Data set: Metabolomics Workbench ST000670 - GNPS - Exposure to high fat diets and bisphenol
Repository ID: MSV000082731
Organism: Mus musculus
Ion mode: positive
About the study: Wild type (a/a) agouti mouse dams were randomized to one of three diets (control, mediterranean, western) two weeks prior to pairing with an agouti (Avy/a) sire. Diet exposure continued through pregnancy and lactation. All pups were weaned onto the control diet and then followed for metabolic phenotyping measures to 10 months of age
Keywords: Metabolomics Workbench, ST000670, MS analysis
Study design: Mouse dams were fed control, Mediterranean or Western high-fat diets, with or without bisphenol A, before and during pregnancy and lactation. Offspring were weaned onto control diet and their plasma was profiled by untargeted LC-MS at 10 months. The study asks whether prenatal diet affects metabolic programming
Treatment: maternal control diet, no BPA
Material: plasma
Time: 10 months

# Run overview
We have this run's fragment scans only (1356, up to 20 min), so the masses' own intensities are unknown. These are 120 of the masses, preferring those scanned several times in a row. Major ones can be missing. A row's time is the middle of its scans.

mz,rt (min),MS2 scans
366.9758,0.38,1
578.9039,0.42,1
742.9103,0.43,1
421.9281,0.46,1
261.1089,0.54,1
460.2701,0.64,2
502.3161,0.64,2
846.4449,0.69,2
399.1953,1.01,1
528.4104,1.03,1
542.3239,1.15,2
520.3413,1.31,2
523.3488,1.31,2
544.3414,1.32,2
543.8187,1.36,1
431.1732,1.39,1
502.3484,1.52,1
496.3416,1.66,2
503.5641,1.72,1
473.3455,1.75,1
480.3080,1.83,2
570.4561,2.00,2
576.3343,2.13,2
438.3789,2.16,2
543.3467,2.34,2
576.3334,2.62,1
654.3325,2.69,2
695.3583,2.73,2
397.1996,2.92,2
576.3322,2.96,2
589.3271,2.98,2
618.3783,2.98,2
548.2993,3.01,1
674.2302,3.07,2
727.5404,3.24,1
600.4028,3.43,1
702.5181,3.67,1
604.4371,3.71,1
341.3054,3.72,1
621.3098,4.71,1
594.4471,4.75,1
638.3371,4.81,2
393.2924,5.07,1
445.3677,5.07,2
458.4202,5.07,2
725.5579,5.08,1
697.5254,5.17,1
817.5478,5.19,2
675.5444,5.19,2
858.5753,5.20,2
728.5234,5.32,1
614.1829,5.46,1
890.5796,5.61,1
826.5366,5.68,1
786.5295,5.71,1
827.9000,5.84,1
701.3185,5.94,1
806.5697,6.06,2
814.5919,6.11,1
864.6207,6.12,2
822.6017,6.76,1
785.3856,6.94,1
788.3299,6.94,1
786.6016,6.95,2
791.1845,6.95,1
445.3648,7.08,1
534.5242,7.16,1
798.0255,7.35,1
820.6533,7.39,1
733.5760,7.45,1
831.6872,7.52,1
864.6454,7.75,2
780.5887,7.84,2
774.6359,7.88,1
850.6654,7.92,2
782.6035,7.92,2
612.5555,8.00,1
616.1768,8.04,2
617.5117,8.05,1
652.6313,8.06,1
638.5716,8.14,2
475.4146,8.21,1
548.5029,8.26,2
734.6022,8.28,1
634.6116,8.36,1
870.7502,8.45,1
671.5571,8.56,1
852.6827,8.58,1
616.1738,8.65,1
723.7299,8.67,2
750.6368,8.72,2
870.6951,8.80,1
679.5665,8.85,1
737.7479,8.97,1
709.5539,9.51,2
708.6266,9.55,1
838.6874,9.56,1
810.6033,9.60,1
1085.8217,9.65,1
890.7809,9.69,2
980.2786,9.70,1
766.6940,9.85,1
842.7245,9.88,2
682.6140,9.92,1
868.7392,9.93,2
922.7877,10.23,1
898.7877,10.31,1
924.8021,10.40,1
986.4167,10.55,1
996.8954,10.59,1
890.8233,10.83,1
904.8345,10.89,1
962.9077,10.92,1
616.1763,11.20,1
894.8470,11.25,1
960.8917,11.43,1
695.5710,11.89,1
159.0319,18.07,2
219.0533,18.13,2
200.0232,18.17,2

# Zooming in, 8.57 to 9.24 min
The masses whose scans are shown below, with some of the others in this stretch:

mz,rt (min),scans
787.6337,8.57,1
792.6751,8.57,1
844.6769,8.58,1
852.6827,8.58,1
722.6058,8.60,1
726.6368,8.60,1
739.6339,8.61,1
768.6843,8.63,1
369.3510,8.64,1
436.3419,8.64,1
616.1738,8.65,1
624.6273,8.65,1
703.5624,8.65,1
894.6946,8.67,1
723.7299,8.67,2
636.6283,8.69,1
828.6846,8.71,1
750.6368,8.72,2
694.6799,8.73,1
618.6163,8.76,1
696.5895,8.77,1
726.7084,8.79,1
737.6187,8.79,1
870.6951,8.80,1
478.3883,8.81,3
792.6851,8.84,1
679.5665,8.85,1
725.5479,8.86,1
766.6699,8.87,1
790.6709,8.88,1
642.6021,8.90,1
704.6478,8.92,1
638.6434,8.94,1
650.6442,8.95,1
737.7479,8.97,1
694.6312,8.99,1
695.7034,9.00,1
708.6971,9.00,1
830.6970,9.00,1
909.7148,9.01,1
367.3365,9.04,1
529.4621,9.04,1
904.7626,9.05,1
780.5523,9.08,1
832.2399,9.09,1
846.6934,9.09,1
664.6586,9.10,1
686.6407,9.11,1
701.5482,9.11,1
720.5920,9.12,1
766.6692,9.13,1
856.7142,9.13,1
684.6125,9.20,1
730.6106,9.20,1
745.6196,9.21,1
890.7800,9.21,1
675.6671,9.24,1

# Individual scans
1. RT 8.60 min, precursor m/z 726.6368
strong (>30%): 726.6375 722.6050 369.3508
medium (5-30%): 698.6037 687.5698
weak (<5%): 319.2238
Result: Tentative composition C47H84NO4+. This scan alone may not settle the call.
Assigned peaks: m/z 369.3508 C27H45+; m/z 698.6037 C45H80NO4+ (loss of C2H4); m/z 726.6375 C47H84NO4+ precursor

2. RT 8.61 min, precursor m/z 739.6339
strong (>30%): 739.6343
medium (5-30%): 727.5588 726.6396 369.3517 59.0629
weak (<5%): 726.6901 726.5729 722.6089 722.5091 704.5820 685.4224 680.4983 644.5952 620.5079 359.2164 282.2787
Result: Tentative composition C47H83N2O4+. This ion alone may not settle the call.

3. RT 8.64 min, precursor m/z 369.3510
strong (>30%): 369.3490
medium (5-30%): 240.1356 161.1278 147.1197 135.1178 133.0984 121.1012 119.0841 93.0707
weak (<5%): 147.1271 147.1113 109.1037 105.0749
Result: Tentative composition C27H45+.

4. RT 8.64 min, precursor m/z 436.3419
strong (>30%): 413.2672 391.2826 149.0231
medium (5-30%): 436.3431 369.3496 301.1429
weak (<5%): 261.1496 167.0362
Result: Composition C26H46NO4+; not identified further. This scan alone may not settle the call. Some main peaks are unassigned, so the spectrum may be mixed.

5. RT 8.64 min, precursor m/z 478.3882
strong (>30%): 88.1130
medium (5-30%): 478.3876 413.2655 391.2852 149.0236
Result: Tentative composition C29H52NO4+. This scan alone may not settle the call.
Assigned peaks: m/z 88.1130 C5H14N+; m/z 149.0236 C8H5O3+; m/z 391.2852 C24H39O4+ (loss of C5H13N); m/z 478.3876 C29H52NO4+ precursor

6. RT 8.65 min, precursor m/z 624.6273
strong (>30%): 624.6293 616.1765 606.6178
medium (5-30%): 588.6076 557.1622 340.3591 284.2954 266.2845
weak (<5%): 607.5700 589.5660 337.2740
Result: Ion C40H82NO3+, likely [M+H]+ of C40H81NO3; structure open.
Assigned peaks: m/z 266.2845 C18H36N+; m/z 284.2954 C18H38NO+; m/z 340.3591 C22H46NO+; m/z 588.6076 C40H78NO+ (loss of 2 H2O); m/z 606.6178 C40H80NO2+ (loss of H2O); m/z 624.6293 C40H82NO3+ precursor

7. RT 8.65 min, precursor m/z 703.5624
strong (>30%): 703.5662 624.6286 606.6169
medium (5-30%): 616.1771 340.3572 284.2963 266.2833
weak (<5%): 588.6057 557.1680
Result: Tentative composition C45H76NaO4+. This ion alone may not settle the call. Some main peaks are unassigned, so the spectrum may be mixed.

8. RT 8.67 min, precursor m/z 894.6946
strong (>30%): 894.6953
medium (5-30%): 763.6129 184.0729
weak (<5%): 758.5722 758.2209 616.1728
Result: phosphatidylcholine; PC 44:4; C52H96NO8P; [M+H]+.
Assigned peaks: m/z 184.0729 C5H15NO4P+; m/z 758.5722 C42H81NO8P+; m/z 894.6953 C52H97NO8P+ precursor

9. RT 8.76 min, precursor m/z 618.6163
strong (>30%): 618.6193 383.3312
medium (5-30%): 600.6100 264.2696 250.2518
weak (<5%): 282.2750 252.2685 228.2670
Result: The fragments point to ceramide: Cer 18:1;O2/23:0, C41H81NO3, [M+H-H2O]+.
Assigned peaks: m/z 228.2670 C15H34N+; m/z 250.2518 C17H32N+; m/z 252.2685 C17H34N+; m/z 264.2696 C18H34N+; m/z 600.6100 C41H78NO+ (loss of H2O); m/z 618.6193 C41H80NO2+ precursor

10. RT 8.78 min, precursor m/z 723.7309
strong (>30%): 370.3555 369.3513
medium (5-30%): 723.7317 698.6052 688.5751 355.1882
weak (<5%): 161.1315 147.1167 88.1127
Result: Tentative formulas, best first: C46H95N2O3+ 0.14.

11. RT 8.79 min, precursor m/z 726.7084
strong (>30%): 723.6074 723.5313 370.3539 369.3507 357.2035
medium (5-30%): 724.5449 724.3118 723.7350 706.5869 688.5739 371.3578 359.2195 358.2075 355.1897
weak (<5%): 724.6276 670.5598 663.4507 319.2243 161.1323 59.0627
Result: [M+NH4]+ of CE 22:0, C49H88O2 (rule-based lipid annotation).
Assigned peaks: m/z 161.1323 C12H17+; m/z 369.3507 C27H45+

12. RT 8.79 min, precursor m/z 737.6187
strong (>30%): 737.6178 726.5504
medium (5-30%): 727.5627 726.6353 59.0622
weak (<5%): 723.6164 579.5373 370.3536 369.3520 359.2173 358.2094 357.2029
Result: Tentative composition C47H81N2O4+. This ion alone may not settle the call.

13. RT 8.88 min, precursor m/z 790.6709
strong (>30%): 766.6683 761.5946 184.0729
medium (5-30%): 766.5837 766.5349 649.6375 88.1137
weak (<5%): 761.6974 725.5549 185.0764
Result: Lipid: PC O-37:0 (C45H92NO7P, [M+H]+). Sum composition; the individual chains are not resolved.
Assigned peaks: m/z 184.0729 C5H15NO4P+

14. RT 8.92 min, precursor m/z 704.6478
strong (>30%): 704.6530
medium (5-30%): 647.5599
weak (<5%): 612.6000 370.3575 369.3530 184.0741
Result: Tentative composition C43H87NNaO4+. This ion alone may not settle the call.

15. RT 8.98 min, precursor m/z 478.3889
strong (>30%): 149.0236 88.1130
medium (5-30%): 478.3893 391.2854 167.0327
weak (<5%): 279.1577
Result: Tentative composition C29H52NO4+.
Assigned peaks: m/z 88.1130 C5H14N+; m/z 149.0236 C8H5O3+; m/z 167.0327 C8H7O4+; m/z 279.1577 C16H23O4+; m/z 391.2854 C24H39O4+ (loss of C5H13N); m/z 478.3893 C29H52NO4+ precursor

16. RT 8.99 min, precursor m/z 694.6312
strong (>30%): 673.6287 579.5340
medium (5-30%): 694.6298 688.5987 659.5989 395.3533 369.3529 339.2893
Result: Tentative composition C43H84NO5+. Some main peaks are unassigned, so the spectrum may be mixed.

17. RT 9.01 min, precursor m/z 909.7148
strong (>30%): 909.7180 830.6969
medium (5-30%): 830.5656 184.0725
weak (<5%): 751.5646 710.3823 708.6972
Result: Tentative composition C55H98NaO8+.

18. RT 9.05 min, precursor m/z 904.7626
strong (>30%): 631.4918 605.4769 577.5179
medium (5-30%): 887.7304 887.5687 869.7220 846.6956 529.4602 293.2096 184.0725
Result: Tentative: TG 52:4;O2 (C55H98O8, [M+NH4]+).
Assigned peaks: m/z 293.2096 C18H29O3+; m/z 577.5179 C37H69O4+; m/z 605.4769 C37H65O6+; m/z 631.4918 C39H67O6+; m/z 887.7304 C55H99O8+ (loss of NH3)

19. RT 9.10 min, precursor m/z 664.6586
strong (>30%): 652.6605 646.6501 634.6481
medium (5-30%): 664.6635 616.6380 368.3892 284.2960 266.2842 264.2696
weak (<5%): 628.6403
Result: Composition C43H86NO3+; not identified further. Class: Sphingolipids.
Assigned peaks: m/z 264.2696 C18H34N+; m/z 266.2842 C18H36N+; m/z 284.2960 C18H38NO+; m/z 368.3892 C24H50NO+; m/z 616.6380 C42H82NO+ (loss of CH4O2); m/z 628.6403 C43H82NO+ (loss of 2 H2O); m/z 634.6481 C42H84NO2+ (loss of CH2O); m/z 646.6501 C43H84NO2+ (loss of H2O); m/z 664.6635 C43H86NO3+ precursor

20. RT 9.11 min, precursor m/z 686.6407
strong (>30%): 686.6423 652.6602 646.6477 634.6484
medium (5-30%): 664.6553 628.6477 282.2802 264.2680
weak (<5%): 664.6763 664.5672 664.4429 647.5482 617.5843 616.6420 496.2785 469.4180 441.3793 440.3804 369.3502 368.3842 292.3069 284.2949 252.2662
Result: A weak lead: Cer 43:1;O2, C43H85NO3, [M+Na]+.
Assigned peaks: m/z 282.2802 C18H36NO+; m/z 284.2949 C18H38NO+; m/z 634.6484 C42H84NO2+ (loss of CHNaO); m/z 686.6423 C43H85NNaO3+ precursor

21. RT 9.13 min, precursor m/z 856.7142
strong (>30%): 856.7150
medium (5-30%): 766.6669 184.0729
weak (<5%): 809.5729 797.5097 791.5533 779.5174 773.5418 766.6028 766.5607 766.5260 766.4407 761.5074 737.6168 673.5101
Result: Level 3: PC O-42:2 | C50H98NO7P | [M+H]+.
Assigned peaks: m/z 184.0729 C5H15NO4P+; m/z 856.7150 C50H99NO7P+ precursor

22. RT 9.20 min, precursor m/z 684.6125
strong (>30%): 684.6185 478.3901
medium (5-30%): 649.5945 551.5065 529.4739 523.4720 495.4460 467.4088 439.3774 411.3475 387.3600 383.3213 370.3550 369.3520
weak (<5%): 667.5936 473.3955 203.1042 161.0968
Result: Composition C41H82NO6+; not identified further. This scan alone may not settle the call.
Assigned peaks: m/z 161.0968 C11H13O+; m/z 369.3520 C27H45+; m/z 411.3475 C25H47O4+; m/z 439.3774 C27H51O4+; m/z 467.4088 C29H55O4+; m/z 523.4720 C33H63O4+; m/z 684.6185 C41H82NO6+ precursor

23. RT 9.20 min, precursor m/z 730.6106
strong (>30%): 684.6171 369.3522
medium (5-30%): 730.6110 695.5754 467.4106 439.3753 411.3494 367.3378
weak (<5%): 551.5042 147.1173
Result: Likely the lipid CE 22:6;O (C49H76O3, [M+NH4]+).
Assigned peaks: m/z 147.1173 C11H15+; m/z 367.3378 C27H43+; m/z 369.3522 C27H45+; m/z 695.5754 C49H75O2+ (loss of H2O + NH3); m/z 730.6110 C49H80NO3+ precursor

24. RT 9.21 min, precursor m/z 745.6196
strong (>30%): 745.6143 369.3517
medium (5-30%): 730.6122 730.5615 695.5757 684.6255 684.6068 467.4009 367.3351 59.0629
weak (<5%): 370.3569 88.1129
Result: A weak lead: SM 37:1;O2, C42H85N2O6P, [M+H]+.
Assigned peaks: m/z 88.1129 C5H14N+; m/z 369.3517 C27H45+; m/z 684.6068 C41H83NO4P+ (loss of CH3NO2); m/z 745.6143 C42H86N2O6P+ precursor

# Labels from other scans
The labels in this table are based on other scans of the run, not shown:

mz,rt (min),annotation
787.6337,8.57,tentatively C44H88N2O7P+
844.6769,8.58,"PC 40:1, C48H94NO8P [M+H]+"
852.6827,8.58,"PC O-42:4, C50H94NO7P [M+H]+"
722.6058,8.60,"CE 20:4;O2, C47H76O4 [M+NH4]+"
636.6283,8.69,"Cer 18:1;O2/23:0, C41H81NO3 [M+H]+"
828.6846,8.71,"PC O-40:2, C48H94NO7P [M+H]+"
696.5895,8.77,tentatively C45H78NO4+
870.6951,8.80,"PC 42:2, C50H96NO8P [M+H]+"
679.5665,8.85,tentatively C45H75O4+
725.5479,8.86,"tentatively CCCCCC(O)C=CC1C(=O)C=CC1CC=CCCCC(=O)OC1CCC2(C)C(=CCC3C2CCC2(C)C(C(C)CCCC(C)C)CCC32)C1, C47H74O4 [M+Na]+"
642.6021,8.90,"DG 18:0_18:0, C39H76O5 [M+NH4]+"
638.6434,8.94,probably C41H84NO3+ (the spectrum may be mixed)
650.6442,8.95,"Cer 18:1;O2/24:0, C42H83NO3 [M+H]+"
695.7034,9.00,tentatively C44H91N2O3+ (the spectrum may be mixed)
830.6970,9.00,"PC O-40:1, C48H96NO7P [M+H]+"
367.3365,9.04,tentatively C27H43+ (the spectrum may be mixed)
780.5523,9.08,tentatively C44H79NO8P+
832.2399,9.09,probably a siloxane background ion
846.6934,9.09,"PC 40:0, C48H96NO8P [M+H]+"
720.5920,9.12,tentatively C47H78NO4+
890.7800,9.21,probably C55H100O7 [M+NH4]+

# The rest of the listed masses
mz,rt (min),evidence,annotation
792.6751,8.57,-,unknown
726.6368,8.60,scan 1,tentatively C47H84NO4+
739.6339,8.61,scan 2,tentatively C47H83N2O4+
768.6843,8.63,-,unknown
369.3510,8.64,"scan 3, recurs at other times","tentatively C27H45+ (perhaps background, or a peak's tail)"
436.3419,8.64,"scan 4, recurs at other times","probably C26H46NO4+ (the spectrum may be mixed) (perhaps background, or a peak's tail)"
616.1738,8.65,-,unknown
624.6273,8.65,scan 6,probably C40H81NO3 [M+H]+
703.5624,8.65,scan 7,tentatively C45H76NaO4+ (the spectrum may be mixed)
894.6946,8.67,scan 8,"PC 44:4, C52H96NO8P [M+H]+"
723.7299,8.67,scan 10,unknown
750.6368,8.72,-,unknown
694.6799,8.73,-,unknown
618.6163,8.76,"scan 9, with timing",probably [M+H-H2O]+ of the molecule that gives 636.6283 (Cer 18:1;O2/23:0)
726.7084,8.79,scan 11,"CE 22:0, C49H88O2 [M+NH4]+"
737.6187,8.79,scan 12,tentatively C47H81N2O4+
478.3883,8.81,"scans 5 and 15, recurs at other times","tentatively C29H52NO4+ (perhaps background, or a peak's tail)"
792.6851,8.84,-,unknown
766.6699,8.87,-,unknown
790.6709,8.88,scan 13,"PC O-37:0, C45H92NO7P [M+H]+"
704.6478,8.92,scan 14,tentatively C43H87NNaO4+
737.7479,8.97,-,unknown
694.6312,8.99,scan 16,tentatively C43H84NO5+ (the spectrum may be mixed)
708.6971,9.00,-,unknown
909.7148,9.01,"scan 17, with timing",probably [M+Na]+ of the molecule that gives 904.7626 (tentatively TG 52:4;O2 or an isomer)
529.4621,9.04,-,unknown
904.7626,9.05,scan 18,"tentatively TG 52:4;O2 or an isomer, C55H98O8 [M+NH4]+"
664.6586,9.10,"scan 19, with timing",probably [M+H]+ of the molecule that gives 686.6407 (tentatively Cer 43:1;O2)
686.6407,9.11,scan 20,"tentatively Cer 43:1;O2, C43H85NO3 [M+Na]+"
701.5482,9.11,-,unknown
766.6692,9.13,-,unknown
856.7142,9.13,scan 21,"PC O-42:2, C50H98NO7P [M+H]+"
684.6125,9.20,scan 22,probably C41H82NO6+
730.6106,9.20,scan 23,"likely CE 22:6;O, C49H76O3 [M+NH4]+"
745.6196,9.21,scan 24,"tentatively SM 37:1;O2, C42H85N2O6P [M+H]+"
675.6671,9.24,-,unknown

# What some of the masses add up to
- At 8.69 min, 2 masses probably come from one molecule, Cer 18:1;O2/23:0 (C41H81NO3): 636.6283 [M+H]+ and 618.6163 [M+H-H2O]+.
- At 9.05 min, 2 masses probably come from one molecule, tentatively TG 52:4;O2 or an isomer (C55H98O8): 904.7626 [M+NH4]+ and 909.7148 [M+Na]+.
- At 9.11 min, 2 masses probably come from one molecule, tentatively Cer 43:1;O2 (C43H85NO3): 686.6407 [M+Na]+ and 664.6586 [M+H]+.